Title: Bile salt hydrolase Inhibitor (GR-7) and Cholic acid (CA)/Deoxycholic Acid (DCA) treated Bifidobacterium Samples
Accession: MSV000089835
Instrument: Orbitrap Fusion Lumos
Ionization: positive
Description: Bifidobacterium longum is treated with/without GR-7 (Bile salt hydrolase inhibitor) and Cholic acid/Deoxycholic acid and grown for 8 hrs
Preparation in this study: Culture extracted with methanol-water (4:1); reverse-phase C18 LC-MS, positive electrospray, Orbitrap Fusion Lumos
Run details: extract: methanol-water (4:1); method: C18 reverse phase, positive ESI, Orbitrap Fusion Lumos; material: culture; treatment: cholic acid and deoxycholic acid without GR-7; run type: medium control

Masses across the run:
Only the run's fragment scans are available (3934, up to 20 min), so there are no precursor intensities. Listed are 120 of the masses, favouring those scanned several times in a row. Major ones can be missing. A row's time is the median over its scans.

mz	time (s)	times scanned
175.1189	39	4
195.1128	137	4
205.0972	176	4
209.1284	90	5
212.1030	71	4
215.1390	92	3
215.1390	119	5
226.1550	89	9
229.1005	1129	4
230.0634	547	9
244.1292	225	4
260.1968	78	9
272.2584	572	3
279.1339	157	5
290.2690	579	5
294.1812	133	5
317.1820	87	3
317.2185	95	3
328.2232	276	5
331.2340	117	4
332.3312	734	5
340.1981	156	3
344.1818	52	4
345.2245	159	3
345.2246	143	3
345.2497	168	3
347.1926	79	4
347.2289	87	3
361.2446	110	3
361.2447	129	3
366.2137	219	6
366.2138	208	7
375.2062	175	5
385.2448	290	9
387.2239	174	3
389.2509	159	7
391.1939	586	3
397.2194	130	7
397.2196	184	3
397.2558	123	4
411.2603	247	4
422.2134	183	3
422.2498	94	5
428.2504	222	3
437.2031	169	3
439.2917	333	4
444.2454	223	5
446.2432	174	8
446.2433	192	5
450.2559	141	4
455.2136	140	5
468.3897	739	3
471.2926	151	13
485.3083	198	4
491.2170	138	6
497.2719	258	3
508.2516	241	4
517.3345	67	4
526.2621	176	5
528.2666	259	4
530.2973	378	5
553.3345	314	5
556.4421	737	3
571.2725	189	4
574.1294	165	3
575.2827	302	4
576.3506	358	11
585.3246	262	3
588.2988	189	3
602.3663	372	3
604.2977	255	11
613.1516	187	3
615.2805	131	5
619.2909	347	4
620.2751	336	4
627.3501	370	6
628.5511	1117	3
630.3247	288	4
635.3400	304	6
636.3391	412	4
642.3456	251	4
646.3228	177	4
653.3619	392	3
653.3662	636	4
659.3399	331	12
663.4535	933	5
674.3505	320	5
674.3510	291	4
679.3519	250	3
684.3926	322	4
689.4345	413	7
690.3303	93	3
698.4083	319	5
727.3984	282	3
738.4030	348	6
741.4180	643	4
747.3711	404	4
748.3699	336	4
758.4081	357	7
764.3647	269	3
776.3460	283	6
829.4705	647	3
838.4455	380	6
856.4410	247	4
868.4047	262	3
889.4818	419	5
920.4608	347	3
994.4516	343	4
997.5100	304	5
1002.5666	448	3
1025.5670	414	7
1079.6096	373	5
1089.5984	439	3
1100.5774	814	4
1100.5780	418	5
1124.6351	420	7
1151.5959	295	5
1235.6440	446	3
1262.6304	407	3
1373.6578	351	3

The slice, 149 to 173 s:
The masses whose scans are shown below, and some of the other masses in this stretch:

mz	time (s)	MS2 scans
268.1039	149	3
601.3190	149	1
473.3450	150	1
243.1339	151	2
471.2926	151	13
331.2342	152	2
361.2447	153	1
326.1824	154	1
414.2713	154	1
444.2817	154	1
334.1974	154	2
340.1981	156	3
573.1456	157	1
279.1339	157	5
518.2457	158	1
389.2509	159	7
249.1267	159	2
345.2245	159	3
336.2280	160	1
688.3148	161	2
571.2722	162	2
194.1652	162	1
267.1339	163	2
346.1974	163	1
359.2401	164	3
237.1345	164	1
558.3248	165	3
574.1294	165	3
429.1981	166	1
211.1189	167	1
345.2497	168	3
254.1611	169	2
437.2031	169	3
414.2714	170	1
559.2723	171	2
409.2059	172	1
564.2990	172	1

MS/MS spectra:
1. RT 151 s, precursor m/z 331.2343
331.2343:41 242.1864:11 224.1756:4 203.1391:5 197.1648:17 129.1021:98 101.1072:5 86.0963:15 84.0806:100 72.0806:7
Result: [M+H]+ of C15H30N4O4; a weak lead is Lys-Ala-Leu, CC(C)CC(NC(=O)C(C)NC(=O)C(N)CCCCN)C(=O)O or something close to it. Estimated probability 0.52. Likely class: Polypeptides.
Peak assignments:
  331.2343 precursor
  242.1864 C12H24N3O2+
  224.1756 C12H22N3O+
  203.1391 C9H19N2O3+
  197.1648 C11H21N2O+
  129.1021 C6H13N2O+
  101.1072 C5H13N2+
  86.0963 C5H12N+
  84.0806 C5H10N+
  72.0806 C4H10N+

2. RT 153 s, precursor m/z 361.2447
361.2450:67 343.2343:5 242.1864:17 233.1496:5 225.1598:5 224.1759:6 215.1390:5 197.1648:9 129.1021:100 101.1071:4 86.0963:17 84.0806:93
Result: [M+H]+ of C16H32N4O5; a weak lead is Leu-Lys-Thr, CC(C)CC(N)C(=O)NC(CCCCN)C(=O)NC(C(=O)O)C(C)O or something close to it. Estimated probability 0.51. Likely class: Polypeptides.
Peak assignments:
  361.2450 precursor
  343.2343 C16H31N4O4+
  242.1864 C12H24N3O2+
  233.1496 C10H21N2O4+
  225.1598 C12H21N2O2+
  224.1759 C12H22N3O+
  215.1390 C10H19N2O3+
  197.1648 C11H21N2O+
  129.1021 C6H13N2O+
  101.1071 C5H13N2+
  86.0963 C5H12N+
  84.0806 C5H10N+

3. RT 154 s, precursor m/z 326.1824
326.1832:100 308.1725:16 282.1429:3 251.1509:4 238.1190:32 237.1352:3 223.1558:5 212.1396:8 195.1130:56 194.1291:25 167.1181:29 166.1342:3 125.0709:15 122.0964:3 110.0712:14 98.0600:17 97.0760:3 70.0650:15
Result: Ion C14H24N5O4+, likely [M+H]+ of C14H23N5O4; structure open. Estimated probability 0.85. Likely class: Carboxylic acids and derivatives.
Peak assignments:
  326.1832 precursor
  308.1725 C14H22N5O3+
  251.1509 C12H19N4O2+
  238.1190 C11H16N3O3+
  237.1352 C11H17N4O2+
  223.1558 C11H19N4O+
  212.1396 C10H18N3O2+
  195.1130 C10H15N2O2+
  194.1291 C10H16N3O+
  167.1181 C9H15N2O+
  166.1342 C9H16N3+
  125.0709 C6H9N2O+
  122.0964 C8H12N+
  110.0712 C5H8N3+
  98.0600 C5H8NO+
  97.0760 C5H9N2+
  70.0650 C4H8N+

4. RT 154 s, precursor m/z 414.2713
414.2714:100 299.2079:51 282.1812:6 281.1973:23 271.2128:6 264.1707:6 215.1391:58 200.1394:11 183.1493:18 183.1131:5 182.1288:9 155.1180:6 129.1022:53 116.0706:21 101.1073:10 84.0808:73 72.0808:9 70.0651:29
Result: Ion C19H36N5O5+, likely [M+H]+ of C19H35N5O5; structure open. Estimated probability 0.96.
Peak assignments:
  414.2714 precursor
  299.2079 C14H27N4O3+
  282.1812 C14H24N3O3+
  281.1973 C14H25N4O2+
  271.2128 C13H27N4O2+
  264.1707 C14H22N3O2+
  215.1391 C10H19N2O3+
  200.1394 C9H18N3O2+
  183.1493 C10H19N2O+
  183.1131 C9H15N2O2+
  182.1288 C9H16N3O+
  155.1180 C8H15N2O+
  129.1022 C6H13N2O+
  116.0706 C5H10NO2+
  101.1073 C5H13N2+
  84.0808 C5H10N+
  72.0808 C4H10N+
  70.0651 C4H8N+
Candidates for C19H35N5O5 [M+H]+, with the chance of each:
  CC(NC(=O)C(N)CCCCN)C(=O)NC(C(=O)N1CCCC1C(=O)O)C(C)C (in silico): 0.17
  not listed: 0.83

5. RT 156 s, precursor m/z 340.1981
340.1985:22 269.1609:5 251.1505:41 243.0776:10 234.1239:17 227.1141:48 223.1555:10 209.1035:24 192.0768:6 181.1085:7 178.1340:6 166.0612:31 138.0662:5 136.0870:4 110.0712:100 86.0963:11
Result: Ion C15H26N5O4+, likely [M+H]+ of C15H25N5O4; structure open. Estimated probability 0.98. Likely class: Polypeptides.
Peak assignments:
  340.1985 precursor
  269.1609 C12H21N4O3+
  251.1505 C12H19N4O2+
  234.1239 C12H16N3O2+
  227.1141 C9H15N4O3+
  223.1555 C11H19N4O+
  209.1035 C9H13N4O2+
  192.0768 C9H10N3O2+
  181.1085 C8H13N4O+
  178.1340 C10H16N3+
  166.0612 C7H8N3O2+
  138.0662 C6H8N3O+
  136.0870 C7H10N3+
  110.0712 C5H8N3+
  86.0963 C5H12N+
Candidates for C15H25N5O4 [M+H]+, with the chance of each:
  CCC(C)C(N)C(=O)NC(Cc1cnc[nH]1)C(=O)NC(C)C(=O)O: 0.46
  CC(C)CC(N)C(=O)NC(Cc1cnc[nH]1)C(=O)NC(C)C(=O)O: 0.04
  not listed: 0.50

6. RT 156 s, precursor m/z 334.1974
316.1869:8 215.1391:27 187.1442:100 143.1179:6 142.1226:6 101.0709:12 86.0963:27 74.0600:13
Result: Ion C14H28N3O6+, likely [M+H]+ of C14H27N3O6; structure open. Estimated probability 1.00. Likely class: Polypeptides.
Peak assignments:
  316.1869 C14H26N3O5+
  215.1391 C10H19N2O3+
  187.1442 C9H19N2O2+
  143.1179 C7H15N2O+
  142.1226 C8H16NO+
  101.0709 C4H9N2O+
  86.0963 C5H12N+
  74.0600 C3H8NO+
Candidates for C14H27N3O6 [M+H]+, with the chance of each:
  Thr-Leu-Thr, CC(C)CC(NC(=O)C(N)C(C)O)C(=O)NC(C(=O)O)C(C)O: 0.19
  Thr-Ile-Thr, CCC(C)C(NC(=O)C(N)C(C)O)C(=O)NC(C(=O)O)C(C)O: 0.11
  not listed: 0.70

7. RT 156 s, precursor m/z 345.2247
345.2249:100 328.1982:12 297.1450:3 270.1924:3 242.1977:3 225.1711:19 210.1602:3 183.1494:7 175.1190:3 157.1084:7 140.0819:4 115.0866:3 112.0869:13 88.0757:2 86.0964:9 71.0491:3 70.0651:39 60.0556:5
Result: Composition C14H29N6O4+; not identified further. Estimated probability 1.00. Likely class: Polypeptides.
Peak assignments:
  345.2249 precursor
  328.1982 C14H26N5O4+
  270.1924 C12H24N5O2+
  242.1977 C11H24N5O+
  225.1711 C11H21N4O+
  210.1602 C11H20N3O+
  183.1494 C10H19N2O+
  175.1190 C6H15N4O2+
  157.1084 C6H13N4O+
  140.0819 C6H10N3O+
  115.0866 C5H11N2O+
  112.0869 C5H10N3+
  88.0757 C4H10NO+
  86.0964 C5H12N+
  71.0491 C4H7O+
  70.0651 C4H8N+

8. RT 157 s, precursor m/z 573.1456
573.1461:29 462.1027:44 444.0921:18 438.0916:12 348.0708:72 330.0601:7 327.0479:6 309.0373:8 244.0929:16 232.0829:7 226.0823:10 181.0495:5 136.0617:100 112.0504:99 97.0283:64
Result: [M+H]+ of C19H25N8O11P; a weak lead is Nc1ccn(C2OC(CO)C(O)C2OP(=O)(O)OCC2OC(n3cnc4c(N)ncnc43)C(O)C2O)c(=O)n1 or something close to it. Estimated probability 0.53. Likely class: Pyrimidine nucleotides.
Peak assignments:
  573.1461 precursor
  462.1027 C15H21N5O10P+
  444.0921 C15H19N5O9P+
  244.0929 C9H14N3O5+
  232.0829 C10H10N5O2+
  226.0823 C9H12N3O4+
  181.0495 C9H9O4+
  136.0617 C5H6N5+
  112.0504 C4H6N3O+
  97.0283 C5H5O2+

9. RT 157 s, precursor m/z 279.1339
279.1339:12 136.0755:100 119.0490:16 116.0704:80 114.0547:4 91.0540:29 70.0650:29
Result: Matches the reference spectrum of tyrosyl-proline. Formula C14H18N2O4, ion [M+H]+, structure NC(Cc1ccc(O)cc1)C(=O)N1CCCC1C(=O)O. Class: Organic acids and derivatives / Carboxylic acids and derivatives.
Peak assignments:
  279.1339 precursor
  136.0755 C8H10NO+ tyrosine immonium
  119.0490 C8H7O+
  116.0704 C5H10NO2+ (piece *N1CCCC1C(=O)O)
  114.0547 C5H8NO2+ (piece *N1CCCC1C(=O)O)
  91.0540 C7H7+ benzyl/tropylium
  70.0650 C4H8N+ pyrrolinium (proline/pyrrolidine immonium)

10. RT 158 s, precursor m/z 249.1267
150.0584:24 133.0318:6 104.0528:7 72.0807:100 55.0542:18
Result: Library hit: CC(C)C(N)C(=O)NC(CCSC)C(=O)O; C10H20N2O3S; [M+H]+.
Peak assignments:
  150.0584 C5H12NO2S+ (piece *NC(CCSC)C(=O)O)
  133.0318 C5H9O2S+ (piece *C(CCSC)C(=O)O)
  104.0528 C4H10NS+
  72.0807 C4H10N+ valine immonium
  55.0542 C4H7+

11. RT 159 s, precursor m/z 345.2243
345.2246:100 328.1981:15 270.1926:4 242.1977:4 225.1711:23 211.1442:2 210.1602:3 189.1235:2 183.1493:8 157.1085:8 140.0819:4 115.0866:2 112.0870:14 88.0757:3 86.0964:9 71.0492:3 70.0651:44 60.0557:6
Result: [M+H]+ of C14H28N6O4; a weak lead is Arg-Leu-Gly, CC(C)CC(NC(=O)C(N)CCCN=C(N)N)C(=O)NCC(=O)O or something close to it. Estimated probability 0.51. Likely class: Polypeptides.
Peak assignments:
  345.2246 precursor
  328.1981 C14H26N5O4+
  270.1926 C12H24N5O2+
  242.1977 C11H24N5O+
  225.1711 C11H21N4O+
  211.1442 C11H19N2O2+
  210.1602 C11H20N3O+
  189.1235 C8H17N2O3+
  183.1493 C10H19N2O+
  157.1085 C6H13N4O+
  140.0819 C6H10N3O+
  115.0866 C5H11N2O+
  112.0870 C5H10N3+
  88.0757 C4H10NO+
  86.0964 C5H12N+
  71.0492 C4H7O+
  70.0651 C4H8N+
Candidates for C14H28N6O4 [M+H]+, with the chance of each:
  Arg-Leu-Gly, CC(C)CC(NC(=O)C(N)CCCN=C(N)N)C(=O)NCC(=O)O: 0.19
  Arg-Ile-Gly, CCC(C)C(NC(=O)C(N)CCCN=C(N)N)C(=O)NCC(=O)O: 0.08
  not listed: 0.73

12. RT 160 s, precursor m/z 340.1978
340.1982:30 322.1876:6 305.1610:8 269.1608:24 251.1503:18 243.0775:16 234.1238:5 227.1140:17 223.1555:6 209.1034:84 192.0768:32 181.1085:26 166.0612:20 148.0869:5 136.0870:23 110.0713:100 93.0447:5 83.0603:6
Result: Ion C15H26N5O4+, likely [M+H]+ of C15H25N5O4; structure open. Estimated probability 0.97. Likely class: Polypeptides.
Peak assignments:
  340.1982 precursor
  322.1876 C15H24N5O3+
  305.1610 C15H21N4O3+
  269.1608 C12H21N4O3+
  251.1503 C12H19N4O2+
  234.1238 C12H16N3O2+
  227.1140 C9H15N4O3+
  223.1555 C11H19N4O+
  209.1034 C9H13N4O2+
  192.0768 C9H10N3O2+
  181.1085 C8H13N4O+
  166.0612 C7H8N3O2+
  148.0869 C8H10N3+
  136.0870 C7H10N3+
  110.0713 C5H8N3+
  93.0447 C5H5N2+
  83.0603 C4H7N2+
Candidates for C15H25N5O4 [M+H]+, with the chance of each:
  CCC(C)C(NC(=O)C(Cc1cnc[nH]1)NC(=O)C(C)N)C(=O)O: 0.14
  CC(C)CC(NC(=O)C(Cc1cnc[nH]1)NC(=O)C(C)N)C(=O)O: 0.13
  not listed: 0.73

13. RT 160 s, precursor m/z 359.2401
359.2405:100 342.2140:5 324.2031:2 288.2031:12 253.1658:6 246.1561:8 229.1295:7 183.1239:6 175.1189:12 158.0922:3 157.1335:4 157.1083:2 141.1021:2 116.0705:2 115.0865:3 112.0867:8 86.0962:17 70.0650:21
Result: [M+H]+ of C15H30N6O4; a weak lead is Arg-Ala-Ile, CCC(C)C(NC(=O)C(C)NC(=O)C(N)CCCN=C(N)N)C(=O)O or something close to it. Estimated probability 0.51. Likely class: Polypeptides. A better scan would help confirm this.
Peak assignments:
  359.2405 precursor
  342.2140 C15H28N5O4+
  324.2031 C15H26N5O3+
  288.2031 C12H26N5O3+
  253.1658 C12H21N4O2+
  246.1561 C9H20N5O3+
  229.1295 C9H17N4O3+
  183.1239 C8H15N4O+
  175.1189 C6H15N4O2+
  158.0922 C6H12N3O2+
  157.1335 C8H17N2O+
  157.1083 C6H13N4O+
  141.1021 C7H13N2O+
  116.0705 C5H10NO2+
  115.0865 C5H11N2O+
  112.0867 C5H10N3+
  86.0962 C5H12N+
  70.0650 C4H8N+
Candidates for C15H30N6O4 [M+H]+, with the chance of each:
  Arg-Ala-Ile, CCC(C)C(NC(=O)C(C)NC(=O)C(N)CCCN=C(N)N)C(=O)O: 0.25
  Arg-Ala-Leu, CC(C)CC(NC(=O)C(C)NC(=O)C(N)CCCN=C(N)N)C(=O)O: 0.03
  not listed: 0.72

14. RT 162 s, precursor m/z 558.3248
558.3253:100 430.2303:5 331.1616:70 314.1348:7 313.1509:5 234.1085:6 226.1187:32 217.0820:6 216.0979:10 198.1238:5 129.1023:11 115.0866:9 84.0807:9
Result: Ion C24H44N7O8+, likely [M+H]+ of C24H43N7O8; structure open. Estimated probability 1.00. Likely class: Carboxylic acids and derivatives.
Peak assignments:
  558.3253 precursor
  430.2303 C18H32N5O7+
  331.1616 C13H23N4O6+
  314.1348 C13H20N3O6+
  313.1509 C13H21N4O5+
  234.1085 C8H16N3O5+
  226.1187 C10H16N3O3+
  217.0820 C8H13N2O5+
  216.0979 C8H14N3O4+
  198.1238 C9H16N3O2+
  129.1023 C6H13N2O+
  115.0866 C5H11N2O+
  84.0807 C5H10N+
Candidates for C24H43N7O8 [M+H]+, with the chance of each:
  CC(C)C(NC(=O)C(N)CCCCN)C(=O)N1CCCC1C(=O)NC(CCC(N)=O)C(=O)NC(CO)C(=O)O (in silico): 0.19
  not listed: 0.81

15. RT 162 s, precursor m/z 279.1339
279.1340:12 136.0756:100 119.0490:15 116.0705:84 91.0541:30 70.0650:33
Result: tyrosyl-proline, C14H18N2O4, [M+H]+, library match (level 2). SMILES NC(Cc1ccc(O)cc1)C(=O)N1CCCC1C(=O)O.
Peak assignments:
  279.1340 precursor
  136.0756 C8H10NO+ tyrosine immonium
  119.0490 C8H7O+
  116.0705 C5H10NO2+ (piece *N1CCCC1C(=O)O)
  91.0541 C7H7+ benzyl/tropylium
  70.0650 C4H8N+ pyrrolinium (proline/pyrrolidine immonium)

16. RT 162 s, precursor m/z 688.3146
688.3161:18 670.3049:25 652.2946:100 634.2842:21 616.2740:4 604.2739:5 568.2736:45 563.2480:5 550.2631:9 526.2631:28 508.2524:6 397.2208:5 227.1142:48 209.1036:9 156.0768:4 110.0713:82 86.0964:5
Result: Neutral losses: H2O to 670.3049, 2 H2O to 652.2946. Low-mass fragments fit 110.0713 C5H8N3+, 86.0964 C5H12N+. Possible markers: 110.0713 (histidine immonium).

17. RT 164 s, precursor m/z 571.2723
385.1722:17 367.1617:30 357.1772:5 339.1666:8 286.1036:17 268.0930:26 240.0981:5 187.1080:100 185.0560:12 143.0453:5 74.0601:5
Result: Ion C24H39N6O10+, likely [M+H]+ of C24H38N6O10; structure open. Estimated probability 0.83.
Peak assignments:
  385.1722 C16H25N4O7+
  367.1617 C16H23N4O6+
  357.1772 C15H25N4O6+
  339.1666 C15H23N4O5+
  286.1036 C11H16N3O6+
  268.0930 C11H14N3O5+
  240.0981 C10H14N3O4+
  187.1080 C8H15N2O3+
  143.0453 C5H7N2O3+
  74.0601 C3H8NO+

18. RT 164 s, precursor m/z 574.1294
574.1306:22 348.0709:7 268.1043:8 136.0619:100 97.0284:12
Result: Ion C19H25N7O12P+, likely [M+H]+ of C19H24N7O12P; structure open. Estimated probability 0.97.
Peak assignments:
  574.1306 precursor
  268.1043 C10H14N5O4+
  136.0619 C5H6N5+
  97.0284 C5H5O2+
Candidates for C19H24N7O12P [M+H]+, with the chance of each:
  Nc1ncnc2c1ncn2C1OC(CO)C(OP(=O)(O)OCC2OC(n3ccc(=O)[nH]c3=O)C(O)C2O)C1O: 0.16
  Uridylyladenosine, Nc1ncnc2c1ncn2C1OC(COP(=O)(O)OC2C(CO)OC(n3ccc(=O)[nH]c3=O)C2O)C(O)C1O: 0.07
  Nc1ncnc2c1ncn2C1OC(COP(=O)(O)OCC2OC(n3ccc(=O)[nH]c3=O)C(O)C2O)C(O)C1O: 0.03
  not listed: 0.74

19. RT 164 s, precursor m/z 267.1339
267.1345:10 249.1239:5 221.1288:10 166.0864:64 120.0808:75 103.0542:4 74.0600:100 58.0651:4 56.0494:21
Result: H-Thr-Phe-OH, C13H18N2O4, [M+H]+, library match (level 2). SMILES CC(O)C(N)C(=O)NC(Cc1ccccc1)C(=O)O A positional isomer or stereoisomer could give the same spectrum. Belongs to Organic acids and derivatives / Carboxylic acids and derivatives.
Peak assignments:
  267.1345 precursor
  249.1239 C13H17N2O3+
  221.1288 C12H17N2O2+
  166.0864 C9H12NO2+ (piece *NC(Cc1ccccc1)C(=O)O)
  120.0808 C8H10N+ phenylalanine immonium
  74.0600 C3H8NO+
  58.0651 C3H8N+
  56.0494 C3H6N+

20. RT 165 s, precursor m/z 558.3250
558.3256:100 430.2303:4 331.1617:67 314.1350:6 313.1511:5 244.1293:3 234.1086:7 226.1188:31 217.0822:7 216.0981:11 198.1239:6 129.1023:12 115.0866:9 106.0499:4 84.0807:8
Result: Ion C24H44N7O8+, likely [M+H]+ of C24H43N7O8; structure open. Estimated probability 1.00.
Peak assignments:
  558.3256 precursor
  430.2303 C18H32N5O7+
  331.1617 C13H23N4O6+
  314.1350 C13H20N3O6+
  313.1511 C13H21N4O5+
  244.1293 C10H18N3O4+
  234.1086 C8H16N3O5+
  226.1188 C10H16N3O3+
  216.0981 C8H14N3O4+
  198.1239 C9H16N3O2+
  129.1023 C6H13N2O+
  115.0866 C5H11N2O+
  106.0499 C3H8NO3+
  84.0807 C5H10N+
Candidates for C24H43N7O8 [M+H]+, with the chance of each:
  CC(C)C(NC(=O)C(N)CCCCN)C(=O)N1CCCC1C(=O)NC(CCC(N)=O)C(=O)NC(CO)C(=O)O (in silico): 0.19
  not listed: 0.81

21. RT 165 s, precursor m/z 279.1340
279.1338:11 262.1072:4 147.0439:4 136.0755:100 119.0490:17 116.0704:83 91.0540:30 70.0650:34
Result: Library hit: tyrosyl-proline; C14H18N2O4; [M+H]+; NC(Cc1ccc(O)cc1)C(=O)N1CCCC1C(=O)O.
Peak assignments:
  279.1338 precursor
  262.1072 C14H16NO4+
  147.0439 C9H7O2+
  136.0755 C8H10NO+ tyrosine immonium
  119.0490 C8H7O+
  116.0704 C5H10NO2+ (piece *N1CCCC1C(=O)O)
  91.0540 C7H7+ benzyl/tropylium
  70.0650 C4H8N+ pyrrolinium (proline/pyrrolidine immonium)

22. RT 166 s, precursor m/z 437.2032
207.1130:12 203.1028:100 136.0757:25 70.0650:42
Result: Ion C20H29N4O7+, likely [M+H]+ of C20H28N4O7; structure open. Estimated probability 1.00. Likely class: Polypeptides.
Peak assignments:
  207.1130 C11H15N2O2+
  203.1028 C8H15N2O4+
  136.0757 C8H10NO+
  70.0650 C4H8N+
Candidates for C20H28N4O7 [M+H]+, with the chance of each:
  CC(NC(=O)C(N)Cc1ccc(O)cc1)C(=O)N1CCCC1C(=O)NC(CO)C(=O)O (in silico): 0.10
  CC(N)C(=O)NC(Cc1ccc(O)cc1)C(=O)N1CCCC1C(=O)NC(CO)C(=O)O (in silico): 0.06
  not listed: 0.84

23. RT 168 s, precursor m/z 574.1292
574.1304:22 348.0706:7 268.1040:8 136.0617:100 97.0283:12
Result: Ion C19H25N7O12P+, likely [M+H]+ of C19H24N7O12P; structure open. Estimated probability 0.99.
Peak assignments:
  574.1304 precursor
  268.1040 C10H14N5O4+
  136.0617 C5H6N5+
  97.0283 C5H5O2+
Candidates for C19H24N7O12P [M+H]+, with the chance of each:
  Nc1ncnc2c1ncn2C1OC(CO)C(OP(=O)(O)OCC2OC(n3ccc(=O)[nH]c3=O)C(O)C2O)C1O: 0.25
  Uridylyladenosine, Nc1ncnc2c1ncn2C1OC(COP(=O)(O)OC2C(CO)OC(n3ccc(=O)[nH]c3=O)C2O)C(O)C1O: 0.17
  not listed: 0.58

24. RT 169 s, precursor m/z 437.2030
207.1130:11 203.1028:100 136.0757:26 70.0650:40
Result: Ion C20H29N4O7+, likely [M+H]+ of C20H28N4O7; structure open. Estimated probability 1.00.
Peak assignments:
  207.1130 C11H15N2O2+
  203.1028 C8H15N2O4+
  136.0757 C8H10NO+
  70.0650 C4H8N+
Candidates for C20H28N4O7 [M+H]+, with the chance of each:
  CC(NC(=O)C(N)Cc1ccc(O)cc1)C(=O)N1CCCC1C(=O)NC(CO)C(=O)O (in silico): 0.10
  CC(N)C(=O)NC(Cc1ccc(O)cc1)C(=O)N1CCCC1C(=O)NC(CO)C(=O)O (in silico): 0.06
  not listed: 0.84

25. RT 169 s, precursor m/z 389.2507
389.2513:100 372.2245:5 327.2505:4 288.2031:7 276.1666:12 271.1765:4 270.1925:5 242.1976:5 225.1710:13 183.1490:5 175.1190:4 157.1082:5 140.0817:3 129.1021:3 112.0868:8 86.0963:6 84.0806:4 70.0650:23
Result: [M+H]+ of C16H32N6O5; a weak lead is Arg-Thr-Ile, CCC(C)C(NC(=O)C(NC(=O)C(N)CCCN=C(N)N)C(C)O)C(=O)O or something close to it. Estimated probability 0.50. Likely class: Polypeptides.
Peak assignments:
  389.2513 precursor
  372.2245 C16H30N5O5+
  327.2505 C15H31N6O2+
  288.2031 C12H26N5O3+
  276.1666 C10H22N5O4+
  271.1765 C12H23N4O3+
  270.1925 C12H24N5O2+
  242.1976 C11H24N5O+
  225.1710 C11H21N4O+
  183.1490 C10H19N2O+
  175.1190 C6H15N4O2+
  157.1082 C6H13N4O+
  140.0817 C6H10N3O+
  129.1021 C6H13N2O+
  112.0868 C5H10N3+
  86.0963 C5H12N+
  84.0806 C5H10N+
  70.0650 C4H8N+

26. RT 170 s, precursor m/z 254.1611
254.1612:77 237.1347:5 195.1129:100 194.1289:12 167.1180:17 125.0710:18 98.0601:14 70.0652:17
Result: [M+H]+ of C11H19N5O2; a weak lead is Verpacamide A, NC(N)=NCCCC1NC(=O)C2CCCN2C1=O or something close to it. Estimated probability 0.60.
Peak assignments:
  254.1612 precursor
  237.1347 C11H17N4O2+
  195.1129 C10H15N2O2+
  194.1289 C10H16N3O+
  167.1180 C9H15N2O+
  125.0710 C6H9N2O+
  98.0601 C5H8NO+
  70.0652 C4H8N+

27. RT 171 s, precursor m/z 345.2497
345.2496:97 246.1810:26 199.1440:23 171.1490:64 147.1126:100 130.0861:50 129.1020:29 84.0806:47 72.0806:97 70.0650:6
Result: [M+H]+ of C16H32N4O4; a weak lead is valylvalyllysine, CC(C)C(N)C(=O)NC(C(=O)NC(CCCCN)C(=O)O)C(C)C or something close to it. Estimated probability 0.65. Likely class: Polypeptides.
Peak assignments:
  345.2496 precursor
  246.1810 C11H24N3O3+
  199.1440 C10H19N2O2+
  171.1490 C9H19N2O+
  147.1126 C6H15N2O2+
  130.0861 C6H12NO2+
  129.1020 C6H13N2O+
  84.0806 C5H10N+
  72.0806 C4H10N+
  70.0650 C4H8N+

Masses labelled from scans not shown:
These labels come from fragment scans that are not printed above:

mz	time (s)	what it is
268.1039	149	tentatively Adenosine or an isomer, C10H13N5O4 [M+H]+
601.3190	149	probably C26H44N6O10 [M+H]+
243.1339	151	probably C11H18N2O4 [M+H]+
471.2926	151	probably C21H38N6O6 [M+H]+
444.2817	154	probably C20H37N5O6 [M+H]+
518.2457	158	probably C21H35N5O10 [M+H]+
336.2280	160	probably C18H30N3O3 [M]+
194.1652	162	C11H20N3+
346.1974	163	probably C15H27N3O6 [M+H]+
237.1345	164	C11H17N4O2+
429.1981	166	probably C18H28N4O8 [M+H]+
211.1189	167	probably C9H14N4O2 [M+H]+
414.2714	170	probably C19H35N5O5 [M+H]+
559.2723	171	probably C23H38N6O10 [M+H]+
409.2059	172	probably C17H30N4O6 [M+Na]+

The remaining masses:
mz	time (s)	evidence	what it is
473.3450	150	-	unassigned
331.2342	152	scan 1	tentatively Lys-Ala-Leu or an isomer, C15H30N4O4 [M+H]+
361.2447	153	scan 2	tentatively Leu-Lys-Thr or an isomer, C16H32N4O5 [M+H]+
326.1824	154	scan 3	probably C14H23N5O4 [M+H]+
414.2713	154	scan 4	probably C19H35N5O5 [M+H]+
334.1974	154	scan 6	probably C14H27N3O6 [M+H]+
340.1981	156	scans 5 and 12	probably C15H25N5O4 [M+H]+
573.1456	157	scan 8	tentatively Nc1ccn(C2OC(CO)C(O)C2OP(=O)(O)OCC2OC(n3cnc4c(N)ncnc43)C(O)C2O)c(=O)n1 or an isomer, C19H25N8O11P [M+H]+
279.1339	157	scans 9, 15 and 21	putatively tyrosyl-proline, C14H18N2O4 [M+H]+
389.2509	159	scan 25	tentatively Arg-Thr-Ile or an isomer, C16H32N6O5 [M+H]+
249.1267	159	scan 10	putatively CSCCC(NC(=O)C(N)C(C)C)C(=O)O, C10H20N2O3S [M+H]+
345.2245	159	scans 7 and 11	tentatively Arg-Leu-Gly or an isomer, C14H28N6O4 [M+H]+
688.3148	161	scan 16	unassigned
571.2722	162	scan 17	probably C24H38N6O10 [M+H]+
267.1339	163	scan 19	putatively H-Thr-Phe-OH, C13H18N2O4 [M+H]+
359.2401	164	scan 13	tentatively Arg-Ala-Ile or an isomer, C15H30N6O4 [M+H]+
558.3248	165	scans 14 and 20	probably C24H43N7O8 [M+H]+
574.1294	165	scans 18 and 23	probably C19H24N7O12P [M+H]+
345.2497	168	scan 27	tentatively valylvalyllysine or an isomer, C16H32N4O4 [M+H]+
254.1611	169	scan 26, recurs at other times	tentatively Verpacamide A or an isomer, C11H19N5O2 [M+H]+ (perhaps background, or a peak's tail)
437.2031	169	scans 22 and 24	probably C20H28N4O7 [M+H]+
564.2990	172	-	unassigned